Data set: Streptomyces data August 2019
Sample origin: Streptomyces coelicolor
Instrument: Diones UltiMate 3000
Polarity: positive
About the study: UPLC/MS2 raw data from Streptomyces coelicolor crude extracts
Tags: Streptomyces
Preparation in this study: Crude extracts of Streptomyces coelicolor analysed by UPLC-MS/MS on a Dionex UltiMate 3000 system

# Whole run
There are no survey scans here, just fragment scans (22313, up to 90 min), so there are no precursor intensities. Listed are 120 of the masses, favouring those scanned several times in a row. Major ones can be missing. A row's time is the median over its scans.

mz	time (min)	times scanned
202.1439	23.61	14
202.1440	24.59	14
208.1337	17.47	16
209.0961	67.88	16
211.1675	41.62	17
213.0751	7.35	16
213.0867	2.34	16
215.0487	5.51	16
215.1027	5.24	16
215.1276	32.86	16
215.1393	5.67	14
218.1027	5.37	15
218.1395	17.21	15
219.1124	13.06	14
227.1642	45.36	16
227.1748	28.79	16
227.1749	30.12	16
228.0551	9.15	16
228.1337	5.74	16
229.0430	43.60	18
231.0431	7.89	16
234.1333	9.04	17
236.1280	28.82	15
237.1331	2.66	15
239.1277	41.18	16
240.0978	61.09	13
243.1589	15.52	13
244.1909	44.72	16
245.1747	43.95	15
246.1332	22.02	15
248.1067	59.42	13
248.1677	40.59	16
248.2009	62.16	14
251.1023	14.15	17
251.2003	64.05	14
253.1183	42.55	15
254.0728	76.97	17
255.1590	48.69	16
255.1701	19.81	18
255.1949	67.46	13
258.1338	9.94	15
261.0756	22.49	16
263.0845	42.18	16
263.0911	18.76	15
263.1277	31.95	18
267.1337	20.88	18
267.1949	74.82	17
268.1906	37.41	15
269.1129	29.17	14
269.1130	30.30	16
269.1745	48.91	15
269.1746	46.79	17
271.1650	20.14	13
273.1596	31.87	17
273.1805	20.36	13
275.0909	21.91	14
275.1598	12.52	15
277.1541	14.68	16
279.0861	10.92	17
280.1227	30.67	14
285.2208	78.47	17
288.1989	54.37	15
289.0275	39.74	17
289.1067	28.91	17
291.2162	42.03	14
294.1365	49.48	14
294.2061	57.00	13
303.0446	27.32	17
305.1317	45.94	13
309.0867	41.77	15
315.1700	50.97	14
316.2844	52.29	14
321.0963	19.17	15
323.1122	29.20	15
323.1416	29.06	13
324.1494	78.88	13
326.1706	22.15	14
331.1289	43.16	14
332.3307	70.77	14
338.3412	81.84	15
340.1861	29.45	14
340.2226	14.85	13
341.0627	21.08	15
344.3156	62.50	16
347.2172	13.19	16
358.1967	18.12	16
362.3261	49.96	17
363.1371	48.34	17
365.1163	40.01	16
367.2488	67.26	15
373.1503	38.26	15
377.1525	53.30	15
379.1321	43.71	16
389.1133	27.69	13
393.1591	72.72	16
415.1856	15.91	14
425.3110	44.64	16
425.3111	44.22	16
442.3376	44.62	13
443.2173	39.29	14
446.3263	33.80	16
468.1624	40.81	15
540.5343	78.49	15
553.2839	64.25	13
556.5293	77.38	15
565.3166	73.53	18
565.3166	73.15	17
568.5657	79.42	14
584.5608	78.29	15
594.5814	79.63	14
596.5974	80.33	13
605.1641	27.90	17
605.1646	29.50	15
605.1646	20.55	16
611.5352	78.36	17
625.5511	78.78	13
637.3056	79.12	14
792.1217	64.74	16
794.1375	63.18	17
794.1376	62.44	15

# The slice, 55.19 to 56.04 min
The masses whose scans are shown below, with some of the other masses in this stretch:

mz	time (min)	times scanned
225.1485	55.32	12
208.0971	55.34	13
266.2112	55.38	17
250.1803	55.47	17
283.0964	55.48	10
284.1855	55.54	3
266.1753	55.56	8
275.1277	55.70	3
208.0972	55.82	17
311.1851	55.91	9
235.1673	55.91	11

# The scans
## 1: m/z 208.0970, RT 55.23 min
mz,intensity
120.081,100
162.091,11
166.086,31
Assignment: [M+H]+ of C11H13NO3; best candidate, uncertain: N-acetylphenylalanine, CC(=O)NC(Cc1ccccc1)C(=O)O.
Chance of each structure for C11H13NO3 [M+H]+:
- N-acetylphenylalanine, CC(=O)NC(Cc1ccccc1)C(=O)O 0.61
- none of these 0.39
Peak assignments:
- 120.081 C8H10N+
- 162.091 C10H12NO+
- 166.086 C9H12NO2+

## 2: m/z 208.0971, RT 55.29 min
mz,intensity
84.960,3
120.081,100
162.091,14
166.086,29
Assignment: [M+H]+ of C11H13NO3; best candidate, uncertain: N-acetylphenylalanine, CC(=O)NC(Cc1ccccc1)C(=O)O.
Chance of each structure for C11H13NO3 [M+H]+:
- N-acetylphenylalanine, CC(=O)NC(Cc1ccccc1)C(=O)O 0.61
- none of these 0.39
Peak assignments:
- 120.081 C8H10N+
- 162.091 C10H12NO+
- 166.086 C9H12NO2+

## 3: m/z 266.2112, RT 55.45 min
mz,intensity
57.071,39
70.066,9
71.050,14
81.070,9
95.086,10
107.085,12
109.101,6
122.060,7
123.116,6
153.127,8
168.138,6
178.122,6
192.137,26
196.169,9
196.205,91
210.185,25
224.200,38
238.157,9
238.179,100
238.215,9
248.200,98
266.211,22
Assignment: Composition C16H28NO2+; not identified further.
Peak assignments:
- 57.071 C4H9+
- 70.066 C4H8N+
- 71.050 C4H7O+
- 81.070 C6H9+
- 95.086 C7H11+
- 107.085 C8H11+
- 109.101 C8H13+
- 122.060 C7H8NO+
- 123.116 C9H15+
- 153.127 C10H17O+
- 168.138 C10H18NO+
- 178.122 C11H16NO+
- 192.137 C12H18NO+
- 196.169 C12H22NO+
- 196.205 C13H26N+
- 210.185 C13H24NO+
- 224.200 C14H26NO+
- 238.179 C14H24NO2+
- 238.215 C15H28NO+
- 248.200 C16H26NO+
- 266.211 C16H28NO2+ (precursor)

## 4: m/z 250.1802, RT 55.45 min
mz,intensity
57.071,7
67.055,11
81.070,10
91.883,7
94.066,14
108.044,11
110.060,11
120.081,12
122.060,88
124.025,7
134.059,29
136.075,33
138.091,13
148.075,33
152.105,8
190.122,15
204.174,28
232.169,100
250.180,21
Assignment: C15H24NO2+; most likely C15H23NO2 as [M+H]+. No structure assigned.
Peak assignments:
- 57.071 C4H9+
- 67.055 C5H7+
- 81.070 C6H9+
- 94.066 C6H8N+
- 108.044 C6H6NO+
- 110.060 C6H8NO+
- 120.081 C8H10N+
- 122.060 C7H8NO+
- 134.059 C8H8NO+
- 136.075 C8H10NO+
- 138.091 C8H12NO+
- 148.075 C9H10NO+
- 190.122 C12H16NO+
- 204.174 C14H22N+
- 232.169 C15H22NO+
- 250.180 C15H24NO2+ (precursor)

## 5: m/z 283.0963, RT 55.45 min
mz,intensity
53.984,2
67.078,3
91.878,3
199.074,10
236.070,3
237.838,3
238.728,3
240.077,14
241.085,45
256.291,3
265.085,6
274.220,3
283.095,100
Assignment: C17H15O4+; most likely C17H14O4 as [M+H]+. No structure assigned.
Chance of each structure for C17H14O4 [M+H]+:
- CC(=O)Cc1cc2cccc3c2-c(cc(=O)c3=C(C)O)o1 0.46
- CC1=Cc2cccc3c4c(cc(c23)O1)OC(C)(O)CC4=O 0.08
- none of these 0.46
Peak assignments:
- 199.074 C13H11O2+
- 240.077 C15H12O3+•
- 241.085 C15H13O3+
- 265.085 C17H13O3+
- 283.095 C17H15O4+ (precursor)

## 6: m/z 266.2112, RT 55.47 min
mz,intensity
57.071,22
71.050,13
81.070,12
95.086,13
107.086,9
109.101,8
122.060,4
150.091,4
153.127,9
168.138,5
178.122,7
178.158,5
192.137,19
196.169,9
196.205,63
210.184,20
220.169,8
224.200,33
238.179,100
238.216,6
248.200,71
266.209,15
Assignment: Composition C16H28NO2+; not identified further.
Peak assignments:
- 57.071 C4H9+
- 71.050 C4H7O+
- 81.070 C6H9+
- 95.086 C7H11+
- 107.086 C8H11+
- 109.101 C8H13+
- 122.060 C7H8NO+
- 150.091 C9H12NO+
- 153.127 C10H17O+
- 168.138 C10H18NO+
- 178.122 C11H16NO+
- 178.158 C12H20N+
- 192.137 C12H18NO+
- 196.169 C12H22NO+
- 196.205 C13H26N+
- 210.184 C13H24NO+
- 220.169 C14H22NO+
- 224.200 C14H26NO+
- 238.179 C14H24NO2+
- 238.216 C15H28NO+
- 248.200 C16H26NO+
- 266.209 C16H28NO2+ (precursor)

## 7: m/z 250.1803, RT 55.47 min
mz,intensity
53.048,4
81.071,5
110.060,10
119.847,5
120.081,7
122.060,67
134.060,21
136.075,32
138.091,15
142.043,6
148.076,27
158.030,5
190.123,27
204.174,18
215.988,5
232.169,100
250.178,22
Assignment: C15H24NO2+; most likely C15H23NO2 as [M+H]+. No structure assigned.
Peak assignments:
- 81.071 C6H9+
- 110.060 C6H8NO+
- 120.081 C8H10N+
- 122.060 C7H8NO+
- 134.060 C8H8NO+
- 136.075 C8H10NO+
- 138.091 C8H12NO+
- 148.076 C9H10NO+
- 190.123 C12H16NO+
- 204.174 C14H22N+
- 232.169 C15H22NO+
- 250.178 C15H24NO2+ (precursor)

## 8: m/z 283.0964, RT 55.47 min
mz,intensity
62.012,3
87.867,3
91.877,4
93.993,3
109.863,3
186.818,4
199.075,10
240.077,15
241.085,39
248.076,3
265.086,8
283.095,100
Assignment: C17H15O4+; most likely C17H14O4 as [M+H]+. No structure assigned.
Chance of each structure for C17H14O4 [M+H]+:
- CC(=O)Cc1cc2cccc3c2-c(cc(=O)c3=C(C)O)o1 0.46
- CC1=Cc2cccc3c4c(cc(c23)O1)OC(C)(O)CC4=O 0.08
- none of these 0.46
Peak assignments:
- 199.075 C13H11O2+
- 240.077 C15H12O3+•
- 241.085 C15H13O3+
- 265.086 C17H13O3+
- 283.095 C17H15O4+ (precursor)

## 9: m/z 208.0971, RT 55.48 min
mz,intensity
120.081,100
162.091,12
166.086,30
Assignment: [M+H]+ of N-acetylphenylalanine (C11H13NO3); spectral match. CC(=O)NC(Cc1ccccc1)C(=O)O.
Peak assignments:
- 120.081 C8H10N+ phenylalanine immonium
- 162.091 C10H12NO+
- 166.086 C9H12NO2+

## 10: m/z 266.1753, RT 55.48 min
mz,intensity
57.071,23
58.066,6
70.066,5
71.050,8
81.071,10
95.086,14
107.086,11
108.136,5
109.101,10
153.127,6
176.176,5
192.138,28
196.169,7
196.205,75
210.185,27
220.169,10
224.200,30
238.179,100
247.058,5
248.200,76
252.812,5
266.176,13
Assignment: Composition C15H24NO3+; not identified further.
Peak assignments:
- 57.071 C4H9+
- 70.066 C4H8N+
- 71.050 C4H7O+
- 81.071 C6H9+
- 95.086 C7H11+
- 107.086 C8H11+
- 109.101 C8H13+
- 153.127 C10H17O+
- 192.138 C12H18NO+
- 196.169 C12H22NO+
- 210.185 C13H24NO+
- 220.169 C14H22NO+
- 238.179 C14H24NO2+
- 266.176 C15H24NO3+ (precursor)

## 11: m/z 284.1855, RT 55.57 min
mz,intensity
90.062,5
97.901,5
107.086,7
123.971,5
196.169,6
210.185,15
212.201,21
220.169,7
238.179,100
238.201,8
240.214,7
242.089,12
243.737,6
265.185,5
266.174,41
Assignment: Composition C15H26NO4+; not identified further.
Peak assignments:
- 107.086 C8H11+
- 196.169 C12H22NO+
- 210.185 C13H24NO+
- 212.201 C13H26NO+
- 220.169 C14H22NO+
- 238.179 C14H24NO2+
- 266.174 C15H24NO3+

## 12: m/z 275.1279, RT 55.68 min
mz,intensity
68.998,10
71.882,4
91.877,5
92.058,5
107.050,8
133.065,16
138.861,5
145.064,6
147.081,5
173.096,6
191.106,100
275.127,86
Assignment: C16H19O4+; most likely C16H18O4 as [M+H]+. No structure assigned.
Peak assignments:
- 68.998 C3HO2+
- 107.050 C7H7O+
- 133.065 C9H9O+
- 145.064 C10H9O+
- 173.096 C12H13O+
- 191.106 C12H15O2+
- 275.127 C16H19O4+ (precursor)

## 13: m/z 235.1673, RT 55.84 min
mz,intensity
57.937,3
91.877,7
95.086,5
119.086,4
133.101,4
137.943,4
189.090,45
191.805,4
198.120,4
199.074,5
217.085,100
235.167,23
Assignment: Composition C13H24NaO2+; not identified further. This ion alone may not settle the call. Much of the strong signal is not assigned to this ion.

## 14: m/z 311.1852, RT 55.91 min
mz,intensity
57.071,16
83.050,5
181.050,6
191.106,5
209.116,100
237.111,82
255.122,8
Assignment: C17H27O5+; most likely C17H26O5 as [M+H]+. No structure assigned.
Peak assignments:
- 57.071 C4H9+
- 83.050 C5H7O+
- 181.050 C9H9O4+
- 191.106 C12H15O2+
- 209.116 C12H17O3+
- 237.111 C13H17O4+
- 255.122 C13H19O5+

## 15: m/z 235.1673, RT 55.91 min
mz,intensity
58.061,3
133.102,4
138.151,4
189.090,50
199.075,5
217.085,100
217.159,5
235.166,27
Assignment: Composition C13H24NaO2+; not identified further. This ion alone may not settle the call. Much of the strong signal is not assigned to this ion.

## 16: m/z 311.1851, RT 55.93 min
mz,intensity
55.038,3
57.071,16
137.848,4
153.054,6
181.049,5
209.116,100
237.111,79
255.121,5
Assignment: C17H27O5+; most likely C17H26O5 as [M+H]+. No structure assigned.
Peak assignments:
- 57.071 C4H9+
- 153.054 C8H9O3+
- 181.049 C9H9O4+
- 209.116 C12H17O3+
- 237.111 C13H17O4+
- 255.121 C13H19O5+

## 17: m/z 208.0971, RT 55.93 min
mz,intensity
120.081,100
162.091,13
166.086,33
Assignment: [M+H]+ of C11H13NO3; best candidate, uncertain: N-acetylphenylalanine, CC(=O)NC(Cc1ccccc1)C(=O)O.
Chance of each structure for C11H13NO3 [M+H]+:
- N-acetylphenylalanine, CC(=O)NC(Cc1ccccc1)C(=O)O 0.61
- none of these 0.39
Peak assignments:
- 120.081 C8H10N+
- 162.091 C10H12NO+
- 166.086 C9H12NO2+

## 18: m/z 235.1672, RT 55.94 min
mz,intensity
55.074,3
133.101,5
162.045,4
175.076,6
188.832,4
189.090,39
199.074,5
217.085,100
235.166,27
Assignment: Composition C13H24NaO2+; not identified further. This ion alone may not settle the call. Much of the strong signal is not assigned to this ion.

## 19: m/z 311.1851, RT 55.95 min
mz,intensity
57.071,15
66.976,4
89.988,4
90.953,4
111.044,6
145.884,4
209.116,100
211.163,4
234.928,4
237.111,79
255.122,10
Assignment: C17H27O5+; most likely C17H26O5 as [M+H]+. No structure assigned.
Peak assignments:
- 57.071 C4H9+
- 111.044 C6H7O2+
- 209.116 C12H17O3+
- 237.111 C13H17O4+
- 255.122 C13H19O5+

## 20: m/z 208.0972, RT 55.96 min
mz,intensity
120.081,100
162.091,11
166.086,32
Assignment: [M+H]+ of C11H13NO3; best candidate, uncertain: N-acetylphenylalanine, CC(=O)NC(Cc1ccccc1)C(=O)O.
Chance of each structure for C11H13NO3 [M+H]+:
- N-acetylphenylalanine, CC(=O)NC(Cc1ccccc1)C(=O)O 0.61
- none of these 0.39
Peak assignments:
- 120.081 C8H10N+
- 162.091 C10H12NO+
- 166.086 C9H12NO2+

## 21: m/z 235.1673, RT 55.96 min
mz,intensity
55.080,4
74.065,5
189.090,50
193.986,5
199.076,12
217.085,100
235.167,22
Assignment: Composition C13H24NaO2+; not identified further. This ion alone may not settle the call. Much of the strong signal is not assigned to this ion.

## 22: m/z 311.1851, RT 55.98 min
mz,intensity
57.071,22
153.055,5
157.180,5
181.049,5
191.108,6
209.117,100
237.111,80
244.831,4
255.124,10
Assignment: C17H27O5+; most likely C17H26O5 as [M+H]+. No structure assigned.
Peak assignments:
- 57.071 C4H9+
- 153.055 C8H9O3+
- 181.049 C9H9O4+
- 209.117 C12H17O3+
- 237.111 C13H17O4+
- 255.124 C13H19O5+

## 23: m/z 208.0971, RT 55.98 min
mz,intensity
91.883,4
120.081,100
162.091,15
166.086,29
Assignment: [M+H]+ of C11H13NO3; best candidate, uncertain: N-acetylphenylalanine, CC(=O)NC(Cc1ccccc1)C(=O)O.
Chance of each structure for C11H13NO3 [M+H]+:
- N-acetylphenylalanine, CC(=O)NC(Cc1ccccc1)C(=O)O 0.61
- none of these 0.39
Peak assignments:
- 120.081 C8H10N+
- 162.091 C10H12NO+
- 166.086 C9H12NO2+

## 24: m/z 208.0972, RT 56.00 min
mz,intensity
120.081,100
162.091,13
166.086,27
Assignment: [M+H]+ of C11H13NO3; best candidate, uncertain: N-acetylphenylalanine, CC(=O)NC(Cc1ccccc1)C(=O)O.
Chance of each structure for C11H13NO3 [M+H]+:
- N-acetylphenylalanine, CC(=O)NC(Cc1ccccc1)C(=O)O 0.61
- none of these 0.39
Peak assignments:
- 120.081 C8H10N+
- 162.091 C10H12NO+
- 166.086 C9H12NO2+

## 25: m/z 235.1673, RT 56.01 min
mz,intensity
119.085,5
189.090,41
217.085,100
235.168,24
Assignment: Composition C13H24NaO2+; not identified further. This ion alone may not settle the call. Much of the strong signal is not assigned to this ion.

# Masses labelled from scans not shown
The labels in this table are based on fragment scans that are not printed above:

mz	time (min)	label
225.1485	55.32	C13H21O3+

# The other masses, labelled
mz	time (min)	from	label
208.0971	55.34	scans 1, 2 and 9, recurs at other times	putatively N-acetylphenylalanine, C11H13NO3 [M+H]+ (perhaps background, or a peak's tail)
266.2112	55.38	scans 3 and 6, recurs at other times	C16H28NO2+ (perhaps background, or a peak's tail)
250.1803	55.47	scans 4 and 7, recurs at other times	probably C15H23NO2 [M+H]+ (perhaps background, or a peak's tail)
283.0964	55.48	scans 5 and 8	probably C17H14O4 [M+H]+
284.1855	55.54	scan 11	C15H26NO4+
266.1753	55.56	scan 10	C15H24NO3+
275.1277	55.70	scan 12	probably C16H18O4 [M+H]+
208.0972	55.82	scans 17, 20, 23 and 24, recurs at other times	tentatively N-acetylphenylalanine, C11H13NO3 [M+H]+ (perhaps background, or a peak's tail)
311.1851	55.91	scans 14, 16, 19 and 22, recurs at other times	probably C17H26O5 [M+H]+ (perhaps background, or a peak's tail)
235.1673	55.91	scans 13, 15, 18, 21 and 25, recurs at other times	probably C13H24NaO2+ (the spectrum may be mixed) (perhaps background, or a peak's tail)